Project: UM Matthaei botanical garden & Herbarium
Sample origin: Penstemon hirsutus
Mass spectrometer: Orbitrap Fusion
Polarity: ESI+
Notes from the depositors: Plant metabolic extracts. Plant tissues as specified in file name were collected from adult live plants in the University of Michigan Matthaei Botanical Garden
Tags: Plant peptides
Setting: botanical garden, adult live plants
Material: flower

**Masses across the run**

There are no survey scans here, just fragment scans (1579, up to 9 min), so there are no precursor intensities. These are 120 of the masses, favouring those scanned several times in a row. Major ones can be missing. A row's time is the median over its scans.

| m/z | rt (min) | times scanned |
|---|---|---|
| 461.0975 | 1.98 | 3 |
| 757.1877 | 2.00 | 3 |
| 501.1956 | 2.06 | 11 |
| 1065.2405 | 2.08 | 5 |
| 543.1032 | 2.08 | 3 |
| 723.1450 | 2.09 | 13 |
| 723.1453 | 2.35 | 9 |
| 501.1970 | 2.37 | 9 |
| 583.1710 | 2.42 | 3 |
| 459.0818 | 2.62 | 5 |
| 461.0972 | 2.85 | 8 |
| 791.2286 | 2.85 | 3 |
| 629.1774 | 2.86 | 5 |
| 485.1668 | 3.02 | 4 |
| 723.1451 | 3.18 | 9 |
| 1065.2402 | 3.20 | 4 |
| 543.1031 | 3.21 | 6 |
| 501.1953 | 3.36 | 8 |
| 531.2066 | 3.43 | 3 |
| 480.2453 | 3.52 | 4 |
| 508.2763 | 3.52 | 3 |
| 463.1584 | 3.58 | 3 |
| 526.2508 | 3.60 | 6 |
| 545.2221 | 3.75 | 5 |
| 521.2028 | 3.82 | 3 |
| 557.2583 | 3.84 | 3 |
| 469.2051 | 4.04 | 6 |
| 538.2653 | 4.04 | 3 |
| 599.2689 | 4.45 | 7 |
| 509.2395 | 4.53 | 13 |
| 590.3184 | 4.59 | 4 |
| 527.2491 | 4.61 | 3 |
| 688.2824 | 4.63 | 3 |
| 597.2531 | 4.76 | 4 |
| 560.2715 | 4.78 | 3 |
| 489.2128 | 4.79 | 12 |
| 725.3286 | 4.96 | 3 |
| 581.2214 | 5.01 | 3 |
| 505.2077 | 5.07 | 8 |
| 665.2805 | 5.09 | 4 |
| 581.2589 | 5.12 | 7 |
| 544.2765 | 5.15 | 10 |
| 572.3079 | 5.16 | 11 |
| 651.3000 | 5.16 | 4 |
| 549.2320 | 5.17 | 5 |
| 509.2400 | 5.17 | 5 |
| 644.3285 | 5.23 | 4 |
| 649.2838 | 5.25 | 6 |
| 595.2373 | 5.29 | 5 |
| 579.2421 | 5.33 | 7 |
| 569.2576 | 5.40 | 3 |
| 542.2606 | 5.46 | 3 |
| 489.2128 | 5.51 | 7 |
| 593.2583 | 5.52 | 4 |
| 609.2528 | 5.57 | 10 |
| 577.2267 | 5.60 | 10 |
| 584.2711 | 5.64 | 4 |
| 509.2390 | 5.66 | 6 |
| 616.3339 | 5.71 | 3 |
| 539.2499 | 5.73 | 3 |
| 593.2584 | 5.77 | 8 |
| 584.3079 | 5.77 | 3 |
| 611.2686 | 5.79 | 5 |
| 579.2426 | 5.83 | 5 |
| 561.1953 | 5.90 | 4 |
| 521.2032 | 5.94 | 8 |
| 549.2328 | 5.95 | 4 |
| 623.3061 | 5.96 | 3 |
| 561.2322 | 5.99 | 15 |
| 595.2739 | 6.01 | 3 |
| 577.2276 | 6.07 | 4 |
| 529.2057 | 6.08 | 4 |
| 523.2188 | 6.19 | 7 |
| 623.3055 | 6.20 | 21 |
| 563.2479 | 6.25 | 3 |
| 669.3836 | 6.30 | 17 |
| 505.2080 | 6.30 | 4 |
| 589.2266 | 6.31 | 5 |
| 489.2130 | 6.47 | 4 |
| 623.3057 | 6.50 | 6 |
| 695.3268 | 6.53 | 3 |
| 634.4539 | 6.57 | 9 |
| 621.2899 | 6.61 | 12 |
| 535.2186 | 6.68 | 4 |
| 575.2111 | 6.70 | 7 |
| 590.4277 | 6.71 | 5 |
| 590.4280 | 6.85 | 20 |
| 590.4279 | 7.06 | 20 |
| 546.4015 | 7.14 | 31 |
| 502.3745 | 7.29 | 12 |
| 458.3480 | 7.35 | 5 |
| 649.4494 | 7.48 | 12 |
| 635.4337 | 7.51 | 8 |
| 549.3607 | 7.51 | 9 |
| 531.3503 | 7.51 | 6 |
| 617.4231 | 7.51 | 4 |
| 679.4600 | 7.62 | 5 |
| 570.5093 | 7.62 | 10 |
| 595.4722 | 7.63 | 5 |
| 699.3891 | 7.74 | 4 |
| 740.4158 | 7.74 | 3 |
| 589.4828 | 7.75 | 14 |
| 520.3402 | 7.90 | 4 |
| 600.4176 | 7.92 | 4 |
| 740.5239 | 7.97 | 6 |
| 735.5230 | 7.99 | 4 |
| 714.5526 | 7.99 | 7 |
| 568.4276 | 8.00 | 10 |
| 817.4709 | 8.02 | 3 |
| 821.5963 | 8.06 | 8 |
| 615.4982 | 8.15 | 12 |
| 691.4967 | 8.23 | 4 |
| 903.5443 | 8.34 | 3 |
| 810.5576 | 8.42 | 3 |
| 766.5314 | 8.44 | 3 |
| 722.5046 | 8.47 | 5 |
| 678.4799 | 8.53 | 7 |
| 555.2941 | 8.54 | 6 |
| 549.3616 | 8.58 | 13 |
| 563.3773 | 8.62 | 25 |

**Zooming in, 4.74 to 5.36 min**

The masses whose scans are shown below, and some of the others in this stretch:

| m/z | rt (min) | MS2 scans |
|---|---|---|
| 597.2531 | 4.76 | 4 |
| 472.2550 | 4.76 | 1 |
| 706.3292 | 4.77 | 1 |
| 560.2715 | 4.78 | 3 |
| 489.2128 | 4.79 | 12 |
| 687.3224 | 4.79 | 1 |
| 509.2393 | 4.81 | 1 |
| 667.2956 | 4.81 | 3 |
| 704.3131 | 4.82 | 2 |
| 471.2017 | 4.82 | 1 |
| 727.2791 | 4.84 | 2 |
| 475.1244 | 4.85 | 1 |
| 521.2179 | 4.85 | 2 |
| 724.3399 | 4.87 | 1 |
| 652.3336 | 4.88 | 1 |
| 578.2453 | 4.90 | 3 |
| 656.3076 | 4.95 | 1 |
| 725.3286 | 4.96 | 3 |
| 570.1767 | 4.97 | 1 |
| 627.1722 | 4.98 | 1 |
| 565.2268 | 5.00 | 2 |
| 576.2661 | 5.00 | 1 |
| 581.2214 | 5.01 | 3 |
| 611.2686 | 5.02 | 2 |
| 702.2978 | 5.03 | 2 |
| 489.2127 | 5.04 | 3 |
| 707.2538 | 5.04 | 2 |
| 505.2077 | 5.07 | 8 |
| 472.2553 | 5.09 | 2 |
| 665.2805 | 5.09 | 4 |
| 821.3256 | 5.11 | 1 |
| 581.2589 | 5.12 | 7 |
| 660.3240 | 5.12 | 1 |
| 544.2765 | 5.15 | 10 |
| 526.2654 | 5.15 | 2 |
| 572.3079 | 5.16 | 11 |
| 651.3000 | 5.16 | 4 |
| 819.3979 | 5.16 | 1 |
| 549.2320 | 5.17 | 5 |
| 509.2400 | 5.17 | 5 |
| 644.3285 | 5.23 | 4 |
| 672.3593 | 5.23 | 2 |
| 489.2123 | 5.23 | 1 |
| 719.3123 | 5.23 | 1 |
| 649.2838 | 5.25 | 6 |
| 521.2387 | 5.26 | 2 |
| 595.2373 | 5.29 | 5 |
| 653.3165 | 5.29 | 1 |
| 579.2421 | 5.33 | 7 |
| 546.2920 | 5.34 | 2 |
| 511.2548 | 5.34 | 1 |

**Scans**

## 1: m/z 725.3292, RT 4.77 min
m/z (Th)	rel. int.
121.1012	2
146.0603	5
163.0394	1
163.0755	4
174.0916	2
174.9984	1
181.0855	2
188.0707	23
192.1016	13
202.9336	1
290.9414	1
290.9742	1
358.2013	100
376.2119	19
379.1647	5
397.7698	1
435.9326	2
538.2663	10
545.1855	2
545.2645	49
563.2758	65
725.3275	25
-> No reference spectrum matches. Formula: undetermined. Neutral losses: C6H10O5 to 563.2758, C6H12O6 to 545.2645.

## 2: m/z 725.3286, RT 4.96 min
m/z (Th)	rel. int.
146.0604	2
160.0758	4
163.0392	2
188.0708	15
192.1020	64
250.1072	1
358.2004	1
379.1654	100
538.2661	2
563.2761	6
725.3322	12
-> Ion formula probably C38H49N2O12+. Another ion of the same compound would help confirm this. Confidence 0.56.
Assigned peaks:
725.3322 = C38H49N2O12+ precursor
563.2761 = C32H39N2O7+
379.1654 = C22H23N2O4+
192.1020 = C11H14NO2+
188.0708 = C11H10NO2+

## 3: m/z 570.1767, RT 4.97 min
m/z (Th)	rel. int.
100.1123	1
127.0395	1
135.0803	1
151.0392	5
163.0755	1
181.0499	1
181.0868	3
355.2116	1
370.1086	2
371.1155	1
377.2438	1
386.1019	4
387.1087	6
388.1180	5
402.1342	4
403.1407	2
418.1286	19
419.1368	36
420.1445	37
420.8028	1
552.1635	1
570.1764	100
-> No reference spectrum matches. Tentative formulas, best first: C32H28NO9+, score 0.74. If right, neutral C32H27NO9, [M+H]+. Assuming C32H28NO9+: assigned ions: 420.1445 C24H22NO6+, 418.1286 C24H20NO6+, 402.1342 C24H20NO5+, 388.1180 C23H18NO5+, 387.1087 C20H19O8+, 386.1019 C23H16NO5+, 370.1086 C23H16NO4+, 181.0868 C10H13O3+, 151.0392 C8H7O3+.

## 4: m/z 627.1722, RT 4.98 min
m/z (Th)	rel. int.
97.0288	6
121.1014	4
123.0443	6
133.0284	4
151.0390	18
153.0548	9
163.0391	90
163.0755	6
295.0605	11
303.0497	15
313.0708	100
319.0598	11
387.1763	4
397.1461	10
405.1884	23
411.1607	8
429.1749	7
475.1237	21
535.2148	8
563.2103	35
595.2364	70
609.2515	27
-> Ion formula probably C31H31O14+. Confidence 0.60.
Assigned peaks:
475.1237 = C23H23O11+
411.1607 = C27H23O4+
397.1461 = C26H21O4+
319.0598 = C19H11O5+
313.0708 = C17H13O6+
303.0497 = C15H11O7+
295.0605 = C17H11O5+
163.0755 = C10H11O2+
163.0391 = C9H7O3+
153.0548 = C8H9O3+
151.0390 = C8H7O3+
133.0284 = C8H5O2+
123.0443 = C7H7O2+
121.1014 = C9H13+
97.0288 = C5H5O2+

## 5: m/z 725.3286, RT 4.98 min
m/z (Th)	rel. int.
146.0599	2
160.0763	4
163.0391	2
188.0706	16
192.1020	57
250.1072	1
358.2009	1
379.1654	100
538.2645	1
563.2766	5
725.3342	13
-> Ion formula probably C38H49N2O12+. Another ion of the same compound would help confirm this. Confidence 0.52.
Assigned peaks:
725.3342 = C38H49N2O12+ precursor
563.2766 = C32H39N2O7+
379.1654 = C22H23N2O4+
192.1020 = C11H14NO2+
188.0706 = C11H10NO2+

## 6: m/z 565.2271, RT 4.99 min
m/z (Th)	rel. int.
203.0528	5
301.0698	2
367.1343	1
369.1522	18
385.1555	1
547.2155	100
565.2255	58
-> C26H38NaO12+; most likely C26H38O12 as [M+Na]+. No structure assigned. Confidence 0.95.
Assigned peaks:
565.2255 = C26H38NaO12+ precursor
547.2155 = C26H36NaO11+ loss of H2O
369.1522 = C16H26NaO8+
203.0528 = C6H12NaO6+

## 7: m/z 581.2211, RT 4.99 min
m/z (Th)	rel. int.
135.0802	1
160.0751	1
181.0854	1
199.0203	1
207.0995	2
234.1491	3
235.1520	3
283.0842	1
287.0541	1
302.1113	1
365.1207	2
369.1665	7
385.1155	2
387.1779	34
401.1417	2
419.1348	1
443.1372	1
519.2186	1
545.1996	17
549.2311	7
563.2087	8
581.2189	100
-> C26H38NaO13+; most likely C26H38O13 as [M+Na]+. No structure assigned. Confidence 0.93.
Assigned peaks:
581.2189 = C26H38NaO13+ precursor
563.2087 = C26H36NaO12+ loss of H2O
401.1417 = C16H26NaO10+
387.1779 = C20H28NaO6+
385.1155 = C17H21O10+
369.1665 = C20H26NaO5+
365.1207 = C16H22NaO8+
207.0995 = C10H16NaO3+

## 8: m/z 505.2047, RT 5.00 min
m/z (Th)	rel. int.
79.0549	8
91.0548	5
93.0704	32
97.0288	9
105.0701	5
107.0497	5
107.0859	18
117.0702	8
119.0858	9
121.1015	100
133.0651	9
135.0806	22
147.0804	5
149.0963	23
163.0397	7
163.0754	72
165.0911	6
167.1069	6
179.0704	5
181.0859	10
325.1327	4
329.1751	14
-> Ion formula C26H33O10+; adduct and structure open. Confidence 0.96.
Assigned peaks:
329.1751 = C20H25O4+
181.0859 = C10H13O3+
179.0704 = C10H11O3+
167.1069 = C10H15O2+
165.0911 = C10H13O2+
163.0754 = C10H11O2+
163.0397 = C9H7O3+
149.0963 = C10H13O+
147.0804 = C10H11O+
135.0806 = C9H11O+
133.0651 = C9H9O+
121.1015 = C9H13+
119.0858 = C9H11+
117.0702 = C9H9+
107.0859 = C8H11+
107.0497 = C7H7O+
105.0701 = C8H9+
97.0288 = C5H5O2+
93.0704 = C7H9+
91.0548 = C7H7+
79.0549 = C6H7+

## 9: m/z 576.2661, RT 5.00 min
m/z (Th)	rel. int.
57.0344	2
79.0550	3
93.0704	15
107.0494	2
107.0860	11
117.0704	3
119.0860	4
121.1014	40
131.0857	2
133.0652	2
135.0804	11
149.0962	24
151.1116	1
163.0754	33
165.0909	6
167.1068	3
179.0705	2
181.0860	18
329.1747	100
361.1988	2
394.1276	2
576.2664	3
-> Elutes with scan 7, and the two masses fit one molecule, C26H38O13, as [M+Na]+ there and [M+NH4]+ here. That would make the ion C26H42NO13+.
Assigned peaks:
576.2664 = C26H42NO13+ precursor
181.0860 = C10H13O3+
165.0909 = C10H13O2+
163.0754 = C10H11O2+
149.0962 = C10H13O+
135.0804 = C9H11O+
121.1014 = C9H13+
107.0860 = C8H11+
93.0704 = C7H9+

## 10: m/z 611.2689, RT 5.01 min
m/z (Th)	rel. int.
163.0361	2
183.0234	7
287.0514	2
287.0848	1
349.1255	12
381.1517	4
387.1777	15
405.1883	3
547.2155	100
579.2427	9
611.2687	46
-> Ion formula probably C30H43O13+. Another ion of the same compound would help confirm this.

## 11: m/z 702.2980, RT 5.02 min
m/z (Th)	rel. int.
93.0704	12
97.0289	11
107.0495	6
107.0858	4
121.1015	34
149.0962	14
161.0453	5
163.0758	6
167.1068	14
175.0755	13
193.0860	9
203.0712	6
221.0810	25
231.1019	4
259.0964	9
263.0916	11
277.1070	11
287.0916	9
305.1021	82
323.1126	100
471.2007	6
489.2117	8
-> C32H48NO16+; most likely C32H44O16 as [M+NH4]+. No structure assigned. Confidence 0.97.
Assigned peaks:
489.2117 = C26H33O9+
323.1126 = C16H19O7+
305.1021 = C16H17O6+
287.0916 = C16H15O5+
277.1070 = C15H17O5+
263.0916 = C14H15O5+
259.0964 = C15H15O4+
221.0810 = C12H13O4+
203.0712 = C12H11O3+
193.0860 = C11H13O3+
175.0755 = C11H11O2+
167.1068 = C10H15O2+
163.0758 = C10H11O2+
161.0453 = C6H9O5+
149.0962 = C10H13O+
121.1015 = C9H13+
107.0495 = C7H7O+
97.0289 = C5H5O2+
93.0704 = C7H9+

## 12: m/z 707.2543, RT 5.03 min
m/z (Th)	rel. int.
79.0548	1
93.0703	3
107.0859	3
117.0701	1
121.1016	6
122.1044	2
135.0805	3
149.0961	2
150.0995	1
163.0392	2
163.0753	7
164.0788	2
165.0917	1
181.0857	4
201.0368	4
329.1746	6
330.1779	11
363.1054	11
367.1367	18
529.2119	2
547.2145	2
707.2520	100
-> Comes out with scan 11, and together they fit one molecule, C32H44O16, as [M+NH4]+ there and [M+Na]+ here. The ion is then C32H44NaO16+.
Assigned peaks:
707.2520 = C32H44NaO16+ precursor
547.2145 = C26H36NaO11+
367.1367 = C16H24NaO8+
363.1054 = C16H20NaO8+
201.0368 = C6H10NaO6+
181.0857 = C10H13O3+
165.0917 = C10H13O2+
163.0753 = C10H11O2+
163.0392 = C9H7O3+
149.0961 = C10H13O+
135.0805 = C9H11O+
121.1016 = C9H13+
117.0701 = C9H9+
107.0859 = C8H11+
93.0703 = C7H9+
79.0548 = C6H7+

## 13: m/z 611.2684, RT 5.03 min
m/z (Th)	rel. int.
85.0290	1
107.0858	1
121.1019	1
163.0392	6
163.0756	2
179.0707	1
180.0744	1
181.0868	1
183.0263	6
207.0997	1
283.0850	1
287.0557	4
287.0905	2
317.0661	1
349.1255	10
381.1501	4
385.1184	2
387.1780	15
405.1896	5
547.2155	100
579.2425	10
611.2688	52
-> Ion formula probably C30H43O13+. Another ion of the same compound would help confirm this.

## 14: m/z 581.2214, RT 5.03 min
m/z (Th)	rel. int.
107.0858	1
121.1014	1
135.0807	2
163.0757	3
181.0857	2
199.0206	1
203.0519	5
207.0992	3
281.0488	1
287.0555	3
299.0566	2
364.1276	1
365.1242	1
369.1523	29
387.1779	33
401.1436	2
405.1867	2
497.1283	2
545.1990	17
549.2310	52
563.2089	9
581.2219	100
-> C26H38NaO13+; most likely C26H38O13 as [M+Na]+. No structure assigned. Confidence 0.94.
Assigned peaks:
581.2219 = C26H38NaO13+ precursor
563.2089 = C26H36NaO12+ loss of H2O
387.1779 = C20H28NaO6+
369.1523 = C16H26NaO8+
287.0555 = C15H11O6+
207.0992 = C10H16NaO3+
163.0757 = C10H11O2+

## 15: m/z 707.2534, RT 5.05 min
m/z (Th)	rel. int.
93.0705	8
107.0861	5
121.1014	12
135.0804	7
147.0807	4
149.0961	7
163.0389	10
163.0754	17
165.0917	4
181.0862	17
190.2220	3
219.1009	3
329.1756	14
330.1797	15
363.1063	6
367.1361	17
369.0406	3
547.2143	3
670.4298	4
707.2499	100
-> Appears at about the same time as scan 11, and together they fit one molecule, C32H44O16, as [M+NH4]+ there and [M+Na]+ here. So this ion is probably C32H44NaO16+.
Assigned peaks:
707.2499 = C32H44NaO16+ precursor
547.2143 = C26H36NaO11+
367.1361 = C16H24NaO8+
330.1797 = C18H27NaO4+•
329.1756 = C20H25O4+
219.1009 = C13H15O3+
181.0862 = C10H13O3+
165.0917 = C10H13O2+
163.0754 = C10H11O2+
163.0389 = C9H7O3+
149.0961 = C10H13O+
147.0807 = C10H11O+
135.0804 = C9H11O+
121.1014 = C9H13+
107.0861 = C8H11+
93.0705 = C7H9+

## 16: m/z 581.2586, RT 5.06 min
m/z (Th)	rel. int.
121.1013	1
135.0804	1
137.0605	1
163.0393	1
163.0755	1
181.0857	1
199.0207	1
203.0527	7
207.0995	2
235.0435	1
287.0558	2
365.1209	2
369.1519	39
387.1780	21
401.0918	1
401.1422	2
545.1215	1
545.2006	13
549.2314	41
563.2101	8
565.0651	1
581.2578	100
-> Ion formula C29H41O12+; adduct and structure open. A better scan would help confirm this.

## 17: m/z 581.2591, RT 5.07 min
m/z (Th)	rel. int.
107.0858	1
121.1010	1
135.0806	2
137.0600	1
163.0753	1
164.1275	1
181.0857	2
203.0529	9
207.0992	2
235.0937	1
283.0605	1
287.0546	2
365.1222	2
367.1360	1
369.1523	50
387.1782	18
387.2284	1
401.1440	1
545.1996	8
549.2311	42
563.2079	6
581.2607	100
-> Ion formula C29H41O12+; adduct and structure open. A better scan would help confirm this.

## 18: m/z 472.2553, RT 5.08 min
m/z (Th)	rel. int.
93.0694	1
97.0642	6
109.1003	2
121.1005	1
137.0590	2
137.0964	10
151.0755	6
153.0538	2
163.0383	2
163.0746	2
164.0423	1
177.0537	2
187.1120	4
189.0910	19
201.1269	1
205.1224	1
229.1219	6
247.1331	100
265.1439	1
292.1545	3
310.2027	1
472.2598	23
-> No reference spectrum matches. Formula: undetermined. Low-mass fragments fit 137.0964 C9H13O+.

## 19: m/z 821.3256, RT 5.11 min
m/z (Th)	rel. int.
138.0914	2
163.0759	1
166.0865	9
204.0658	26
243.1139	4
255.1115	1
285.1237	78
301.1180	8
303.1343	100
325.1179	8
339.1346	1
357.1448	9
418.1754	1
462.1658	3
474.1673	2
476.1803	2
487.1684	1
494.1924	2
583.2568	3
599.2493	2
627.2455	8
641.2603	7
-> C41H49N4O14+; most likely C41H48N4O14 as [M+H]+. No structure assigned. Confidence 0.98.
Chance of each structure:
COC(=O)C1C(=O)c2c([nH]c(Cc3[nH]c(C=O)c(C)c3CCOC3OC(CO)C(O)C(O)C3O)c2C)C1c1[nH]c(C=C2NC(=O)C(C3CO3)=C2C)c(C)c1CCC(=O)O as [M+H]+ (in silico), p=0.10
Ep-PxB-2, COC(=O)C1C(=O)c2c([nH]c(Cc3[nH]c(C=O)c(C)c3CCOC3OC(CO)C(O)C(O)C3O)c2C)C1c1[nH]c(C=C2NC(=O)C(C(O)CO)=C2C)c(C)c1CCC(=O)O as [M+H-H2O]+, p=0.04
COC(=O)C1C(=O)c2c([nH]c(Cc3[nH]c(C=O)c(C)c3CCOC3OC(CO)C=C(O)C3O)c2C)C1c1[nH]c(C=C2NC(=O)C(C(O)CO)=C2C)c(C)c1CCC(=O)O as [M+H]+ (in silico), p=0.03
not listed, p=0.83
Assigned peaks:
357.1448 = C19H21N2O5+
325.1179 = C18H17N2O4+
303.1343 = C16H19N2O4+
301.1180 = C16H17N2O4+
285.1237 = C16H17N2O3+
204.0658 = C11H10NO3+
166.0865 = C9H12NO2+

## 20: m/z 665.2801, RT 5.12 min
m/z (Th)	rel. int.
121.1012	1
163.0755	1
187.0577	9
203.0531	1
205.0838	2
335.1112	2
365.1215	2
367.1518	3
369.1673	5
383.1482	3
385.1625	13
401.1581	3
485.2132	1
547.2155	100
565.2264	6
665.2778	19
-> C31H46NaO14+; most likely C31H46O14 as [M+Na]+. No structure assigned. Confidence 0.98.
Assigned peaks:
665.2778 = C31H46NaO14+ precursor
547.2155 = C26H36NaO11+
385.1625 = C20H26NaO6+
369.1673 = C20H26NaO5+
187.0577 = C6H12NaO5+

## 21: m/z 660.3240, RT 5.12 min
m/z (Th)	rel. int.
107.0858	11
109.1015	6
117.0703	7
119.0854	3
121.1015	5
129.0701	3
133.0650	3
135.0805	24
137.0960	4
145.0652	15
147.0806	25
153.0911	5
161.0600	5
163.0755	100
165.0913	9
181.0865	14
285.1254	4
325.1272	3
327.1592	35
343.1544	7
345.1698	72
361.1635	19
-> Elutes with scan 20, and the two masses fit one molecule, C31H46O14, as [M+Na]+ there and [M+NH4]+ here. So this ion is probably C31H50NO14+.
Assigned peaks:
361.1635 = C20H25O6+
345.1698 = C20H25O5+
343.1544 = C20H23O5+
327.1592 = C20H23O4+
181.0865 = C10H13O3+
165.0913 = C10H13O2+
163.0755 = C10H11O2+
161.0600 = C10H9O2+
153.0911 = C9H13O2+
147.0806 = C10H11O+
145.0652 = C10H9O+
137.0960 = C9H13O+
135.0805 = C9H11O+
121.1015 = C9H13+
117.0703 = C9H9+
109.1015 = C8H13+
107.0858 = C8H11+

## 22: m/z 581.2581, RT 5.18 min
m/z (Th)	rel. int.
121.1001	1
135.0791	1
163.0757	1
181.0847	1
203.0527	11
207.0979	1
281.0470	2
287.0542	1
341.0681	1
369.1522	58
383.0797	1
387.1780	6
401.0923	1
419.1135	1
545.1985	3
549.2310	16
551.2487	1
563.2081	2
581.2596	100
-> Ion formula C29H41O12+; adduct and structure open. A better scan would help confirm this.

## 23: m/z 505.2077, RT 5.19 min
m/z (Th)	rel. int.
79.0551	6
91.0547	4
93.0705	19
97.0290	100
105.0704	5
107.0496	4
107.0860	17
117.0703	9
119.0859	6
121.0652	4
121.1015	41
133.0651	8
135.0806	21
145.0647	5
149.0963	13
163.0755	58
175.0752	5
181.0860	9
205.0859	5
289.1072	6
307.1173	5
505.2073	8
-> Ion formula C26H33O10+; adduct and structure open. Confidence 0.96.
Assigned peaks:
505.2073 = C26H33O10+ precursor
307.1173 = C16H19O6+
289.1072 = C16H17O5+
205.0859 = C12H13O3+
181.0860 = C10H13O3+
175.0752 = C11H11O2+
163.0755 = C10H11O2+
149.0963 = C10H13O+
145.0647 = C10H9O+
135.0806 = C9H11O+
133.0651 = C9H9O+
121.1015 = C9H13+
121.0652 = C8H9O+
119.0859 = C9H11+
117.0703 = C9H9+
107.0860 = C8H11+
107.0496 = C7H7O+
105.0704 = C8H9+
97.0290 = C5H5O2+
93.0705 = C7H9+
91.0547 = C7H7+
79.0551 = C6H7+

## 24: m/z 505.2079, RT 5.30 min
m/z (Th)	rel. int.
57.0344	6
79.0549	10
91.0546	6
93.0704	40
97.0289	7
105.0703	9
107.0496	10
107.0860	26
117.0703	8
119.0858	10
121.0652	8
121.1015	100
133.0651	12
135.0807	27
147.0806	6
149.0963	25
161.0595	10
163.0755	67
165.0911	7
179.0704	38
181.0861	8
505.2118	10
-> Ion formula C26H33O10+; adduct and structure open. Confidence 0.96.
Assigned peaks:
505.2118 = C26H33O10+ precursor
181.0861 = C10H13O3+
179.0704 = C10H11O3+
165.0911 = C10H13O2+
163.0755 = C10H11O2+
161.0595 = C10H9O2+
149.0963 = C10H13O+
147.0806 = C10H11O+
135.0807 = C9H11O+
133.0651 = C9H9O+
121.1015 = C9H13+
121.0652 = C8H9O+
119.0858 = C9H11+
117.0703 = C9H9+
107.0860 = C8H11+
107.0496 = C7H7O+
105.0703 = C8H9+
97.0289 = C5H5O2+
93.0704 = C7H9+
91.0546 = C7H7+
79.0549 = C6H7+
57.0344 = C3H5O+

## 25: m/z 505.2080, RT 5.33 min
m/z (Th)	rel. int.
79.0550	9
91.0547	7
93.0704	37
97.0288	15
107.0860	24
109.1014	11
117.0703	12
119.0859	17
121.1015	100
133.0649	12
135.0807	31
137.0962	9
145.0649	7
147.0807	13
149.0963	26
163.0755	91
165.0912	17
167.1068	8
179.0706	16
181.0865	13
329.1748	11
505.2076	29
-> Ion formula C26H33O10+; adduct and structure open. Confidence 0.96.
Assigned peaks:
505.2076 = C26H33O10+ precursor
329.1748 = C20H25O4+
181.0865 = C10H13O3+
179.0706 = C10H11O3+
167.1068 = C10H15O2+
165.0912 = C10H13O2+
163.0755 = C10H11O2+
149.0963 = C10H13O+
147.0807 = C10H11O+
145.0649 = C10H9O+
137.0962 = C9H13O+
135.0807 = C9H11O+
133.0649 = C9H9O+
121.1015 = C9H13+
119.0859 = C9H11+
117.0703 = C9H9+
109.1014 = C8H13+
107.0860 = C8H11+
97.0288 = C5H5O2+
93.0704 = C7H9+
91.0547 = C7H7+
79.0550 = C6H7+

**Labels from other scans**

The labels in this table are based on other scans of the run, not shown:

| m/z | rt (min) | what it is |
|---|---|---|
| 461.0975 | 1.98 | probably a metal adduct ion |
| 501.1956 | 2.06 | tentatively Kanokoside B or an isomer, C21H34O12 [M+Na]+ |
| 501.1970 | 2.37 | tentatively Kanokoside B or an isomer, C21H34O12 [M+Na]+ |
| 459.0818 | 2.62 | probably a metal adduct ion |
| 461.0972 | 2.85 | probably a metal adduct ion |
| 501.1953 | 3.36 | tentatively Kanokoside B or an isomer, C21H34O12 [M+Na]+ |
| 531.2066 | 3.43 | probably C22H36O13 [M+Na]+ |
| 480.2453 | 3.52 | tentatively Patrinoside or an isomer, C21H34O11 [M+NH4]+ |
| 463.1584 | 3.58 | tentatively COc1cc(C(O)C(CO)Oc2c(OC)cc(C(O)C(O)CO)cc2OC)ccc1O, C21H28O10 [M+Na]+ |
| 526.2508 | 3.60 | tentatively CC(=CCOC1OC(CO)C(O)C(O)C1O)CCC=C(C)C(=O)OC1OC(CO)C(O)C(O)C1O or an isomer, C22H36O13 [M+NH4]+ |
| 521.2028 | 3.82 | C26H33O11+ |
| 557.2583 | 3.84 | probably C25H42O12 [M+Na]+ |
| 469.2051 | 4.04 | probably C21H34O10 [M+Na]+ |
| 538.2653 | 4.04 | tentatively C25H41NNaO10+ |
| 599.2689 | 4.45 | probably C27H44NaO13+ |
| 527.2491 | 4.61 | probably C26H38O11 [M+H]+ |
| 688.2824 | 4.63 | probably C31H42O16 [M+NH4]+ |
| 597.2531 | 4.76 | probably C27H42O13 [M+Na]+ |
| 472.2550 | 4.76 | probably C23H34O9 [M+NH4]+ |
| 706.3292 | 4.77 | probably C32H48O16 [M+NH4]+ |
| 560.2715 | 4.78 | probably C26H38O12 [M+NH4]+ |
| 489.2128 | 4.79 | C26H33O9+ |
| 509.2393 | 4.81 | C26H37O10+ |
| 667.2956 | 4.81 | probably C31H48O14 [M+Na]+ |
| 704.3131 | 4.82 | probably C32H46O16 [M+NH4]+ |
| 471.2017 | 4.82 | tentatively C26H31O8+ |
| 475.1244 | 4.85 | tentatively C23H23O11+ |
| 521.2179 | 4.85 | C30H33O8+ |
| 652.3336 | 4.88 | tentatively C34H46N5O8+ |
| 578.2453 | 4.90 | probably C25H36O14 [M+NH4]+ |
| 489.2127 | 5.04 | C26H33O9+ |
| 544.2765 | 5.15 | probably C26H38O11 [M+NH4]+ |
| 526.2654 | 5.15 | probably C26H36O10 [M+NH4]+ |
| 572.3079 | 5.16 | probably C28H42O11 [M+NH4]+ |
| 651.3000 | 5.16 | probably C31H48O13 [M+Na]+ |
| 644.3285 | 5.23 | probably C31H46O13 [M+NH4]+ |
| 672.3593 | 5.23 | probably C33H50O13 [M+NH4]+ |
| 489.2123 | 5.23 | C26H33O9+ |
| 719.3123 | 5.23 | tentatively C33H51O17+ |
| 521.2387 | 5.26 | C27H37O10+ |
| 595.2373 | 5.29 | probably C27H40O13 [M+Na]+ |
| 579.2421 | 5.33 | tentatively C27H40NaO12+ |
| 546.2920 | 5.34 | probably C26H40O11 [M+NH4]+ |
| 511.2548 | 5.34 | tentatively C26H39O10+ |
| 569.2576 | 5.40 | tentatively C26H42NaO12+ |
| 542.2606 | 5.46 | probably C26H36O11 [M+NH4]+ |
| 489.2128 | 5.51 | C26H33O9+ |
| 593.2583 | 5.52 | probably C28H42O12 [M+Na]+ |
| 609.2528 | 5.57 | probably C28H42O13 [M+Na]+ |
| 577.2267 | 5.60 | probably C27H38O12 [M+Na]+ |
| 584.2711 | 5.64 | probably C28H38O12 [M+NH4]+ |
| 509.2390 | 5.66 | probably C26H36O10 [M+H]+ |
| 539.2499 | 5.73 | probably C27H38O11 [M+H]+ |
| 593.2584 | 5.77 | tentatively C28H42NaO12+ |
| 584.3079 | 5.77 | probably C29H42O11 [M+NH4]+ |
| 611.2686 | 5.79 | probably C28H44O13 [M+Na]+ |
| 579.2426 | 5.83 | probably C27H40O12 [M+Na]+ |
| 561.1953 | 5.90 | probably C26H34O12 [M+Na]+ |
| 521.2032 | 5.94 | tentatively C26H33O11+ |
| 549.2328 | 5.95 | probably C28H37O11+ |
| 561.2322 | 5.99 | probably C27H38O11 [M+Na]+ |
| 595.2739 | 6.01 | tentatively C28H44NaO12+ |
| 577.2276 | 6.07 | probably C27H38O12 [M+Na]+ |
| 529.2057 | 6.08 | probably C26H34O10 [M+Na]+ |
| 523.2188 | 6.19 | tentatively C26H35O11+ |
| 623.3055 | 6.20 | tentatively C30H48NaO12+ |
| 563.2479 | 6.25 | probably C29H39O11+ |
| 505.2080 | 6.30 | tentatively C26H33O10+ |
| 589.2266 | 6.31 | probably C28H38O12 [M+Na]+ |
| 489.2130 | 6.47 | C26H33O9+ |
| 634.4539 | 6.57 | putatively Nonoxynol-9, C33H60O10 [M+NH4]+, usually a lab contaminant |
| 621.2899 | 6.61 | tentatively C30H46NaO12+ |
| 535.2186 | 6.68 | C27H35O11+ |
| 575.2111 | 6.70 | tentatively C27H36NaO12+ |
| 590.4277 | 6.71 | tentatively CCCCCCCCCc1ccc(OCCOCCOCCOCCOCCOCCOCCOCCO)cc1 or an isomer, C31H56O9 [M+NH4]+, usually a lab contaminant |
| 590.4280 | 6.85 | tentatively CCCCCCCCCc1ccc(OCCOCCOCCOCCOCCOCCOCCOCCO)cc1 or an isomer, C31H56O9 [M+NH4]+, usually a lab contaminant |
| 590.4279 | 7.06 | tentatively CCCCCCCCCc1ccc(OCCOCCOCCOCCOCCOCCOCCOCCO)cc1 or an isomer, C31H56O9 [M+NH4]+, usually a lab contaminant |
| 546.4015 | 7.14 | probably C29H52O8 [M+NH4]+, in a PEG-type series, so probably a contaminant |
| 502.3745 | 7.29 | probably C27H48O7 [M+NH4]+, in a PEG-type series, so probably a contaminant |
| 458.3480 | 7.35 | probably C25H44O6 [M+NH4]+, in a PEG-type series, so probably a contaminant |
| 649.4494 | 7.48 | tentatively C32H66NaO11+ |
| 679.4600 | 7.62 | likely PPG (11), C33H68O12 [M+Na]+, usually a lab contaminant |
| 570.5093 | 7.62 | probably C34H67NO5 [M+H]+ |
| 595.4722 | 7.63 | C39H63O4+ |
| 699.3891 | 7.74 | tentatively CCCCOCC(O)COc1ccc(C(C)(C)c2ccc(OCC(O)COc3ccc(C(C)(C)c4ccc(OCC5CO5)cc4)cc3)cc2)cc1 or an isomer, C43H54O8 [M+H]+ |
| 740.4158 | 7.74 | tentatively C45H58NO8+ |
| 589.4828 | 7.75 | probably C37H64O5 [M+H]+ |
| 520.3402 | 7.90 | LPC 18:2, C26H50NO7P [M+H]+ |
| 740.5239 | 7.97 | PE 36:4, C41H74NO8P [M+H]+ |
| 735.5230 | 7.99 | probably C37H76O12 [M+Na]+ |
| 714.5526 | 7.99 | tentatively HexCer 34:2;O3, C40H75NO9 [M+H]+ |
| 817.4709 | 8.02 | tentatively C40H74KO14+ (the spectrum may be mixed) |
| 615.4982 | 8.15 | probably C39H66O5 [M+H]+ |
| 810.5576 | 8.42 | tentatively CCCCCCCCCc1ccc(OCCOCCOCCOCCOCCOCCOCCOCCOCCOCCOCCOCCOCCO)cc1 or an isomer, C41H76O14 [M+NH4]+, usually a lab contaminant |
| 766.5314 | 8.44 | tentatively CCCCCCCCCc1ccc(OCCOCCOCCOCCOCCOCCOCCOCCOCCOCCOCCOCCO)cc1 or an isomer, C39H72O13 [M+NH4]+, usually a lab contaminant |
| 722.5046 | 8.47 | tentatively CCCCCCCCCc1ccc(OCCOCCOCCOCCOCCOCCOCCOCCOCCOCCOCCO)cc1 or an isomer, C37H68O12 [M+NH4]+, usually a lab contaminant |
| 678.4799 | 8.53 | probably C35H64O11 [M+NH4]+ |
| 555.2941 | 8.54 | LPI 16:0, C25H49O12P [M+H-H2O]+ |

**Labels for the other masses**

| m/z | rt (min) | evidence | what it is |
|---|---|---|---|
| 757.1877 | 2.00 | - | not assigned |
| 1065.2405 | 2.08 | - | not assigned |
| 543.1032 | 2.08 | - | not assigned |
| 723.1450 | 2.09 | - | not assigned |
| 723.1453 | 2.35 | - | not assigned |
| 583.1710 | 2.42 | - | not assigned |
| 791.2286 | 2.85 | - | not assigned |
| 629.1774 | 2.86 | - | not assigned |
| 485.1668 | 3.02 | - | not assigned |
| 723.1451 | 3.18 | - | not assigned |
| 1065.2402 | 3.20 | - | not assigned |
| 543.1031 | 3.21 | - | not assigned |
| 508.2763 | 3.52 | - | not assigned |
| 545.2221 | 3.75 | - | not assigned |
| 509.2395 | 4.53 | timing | probably [M+H-H2O]+ of the molecule that gives 527.2491 (C26H38O11) |
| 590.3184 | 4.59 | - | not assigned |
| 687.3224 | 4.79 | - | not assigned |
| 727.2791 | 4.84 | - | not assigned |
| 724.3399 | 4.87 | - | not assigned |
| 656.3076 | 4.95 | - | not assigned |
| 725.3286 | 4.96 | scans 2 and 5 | tentatively C38H49N2O12+ |
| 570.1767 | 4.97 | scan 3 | not assigned |
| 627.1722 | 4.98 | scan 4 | tentatively C31H31O14+ |
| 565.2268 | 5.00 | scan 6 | probably C26H38O12 [M+Na]+ |
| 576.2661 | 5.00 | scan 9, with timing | probably [M+NH4]+ of the molecule that gives 581.2214 (C26H38O13) |
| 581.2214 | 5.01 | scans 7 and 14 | probably C26H38O13 [M+Na]+ |
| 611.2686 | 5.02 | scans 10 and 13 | tentatively C30H43O13+ |
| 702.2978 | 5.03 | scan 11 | probably C32H44O16 [M+NH4]+ |
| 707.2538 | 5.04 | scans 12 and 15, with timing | probably [M+Na]+ of the molecule that gives 702.2978 (C32H44O16) |
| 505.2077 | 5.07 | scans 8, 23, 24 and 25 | C26H33O10+ |
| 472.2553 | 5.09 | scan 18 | not assigned |
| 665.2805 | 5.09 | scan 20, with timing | probably [M+Na]+ of the molecule that gives 660.3240 (C31H46O14) |
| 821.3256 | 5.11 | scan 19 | probably C41H48N4O14 [M+H]+ |
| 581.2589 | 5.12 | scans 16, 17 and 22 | probably C29H41O12+ |
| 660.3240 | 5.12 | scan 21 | probably C31H46O14 [M+NH4]+ |
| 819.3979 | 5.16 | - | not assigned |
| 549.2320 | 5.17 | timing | probably [M+Na]+ of the molecule that gives 544.2765 (C26H38O11) |
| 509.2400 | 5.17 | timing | probably [M+H-H2O]+ of the molecule that gives 544.2765 (C26H38O11) |
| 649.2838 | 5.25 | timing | probably [M+Na]+ of the molecule that gives 644.3285 (C31H46O13) |
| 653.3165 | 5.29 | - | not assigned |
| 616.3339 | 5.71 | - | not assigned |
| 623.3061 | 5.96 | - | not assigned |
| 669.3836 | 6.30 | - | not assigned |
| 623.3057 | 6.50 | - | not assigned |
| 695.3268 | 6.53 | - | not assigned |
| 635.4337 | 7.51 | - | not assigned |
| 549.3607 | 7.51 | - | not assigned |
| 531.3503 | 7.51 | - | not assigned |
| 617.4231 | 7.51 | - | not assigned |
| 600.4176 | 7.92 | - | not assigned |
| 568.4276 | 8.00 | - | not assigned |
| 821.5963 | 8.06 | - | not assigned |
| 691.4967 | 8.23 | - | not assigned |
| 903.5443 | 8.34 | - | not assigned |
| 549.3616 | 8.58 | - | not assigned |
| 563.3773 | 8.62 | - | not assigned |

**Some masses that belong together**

- At 4.61 min, 2 masses probably come from one molecule, C26H38O11: 527.2491 [M+H]+ and 509.2395 [M+H-H2O]+.
- At 5.01 min, 2 masses probably come from one molecule, C26H38O13: 581.2214 [M+Na]+ and 576.2661 [M+NH4]+.
- At 5.03 min, 2 masses probably come from one molecule, C32H44O16: 702.2978 [M+NH4]+ and 707.2538 [M+Na]+.
- At 5.12 min, 2 masses probably come from one molecule, C31H46O14: 660.3240 [M+NH4]+ and 665.2805 [M+Na]+.
- At 5.15 min, 3 masses probably come from one molecule, C26H38O11: 544.2765 [M+NH4]+, 549.2320 [M+Na]+ and 509.2400 [M+H-H2O]+.
- At 5.23 min, 2 masses probably come from one molecule, C31H46O13: 644.3285 [M+NH4]+ and 649.2838 [M+Na]+.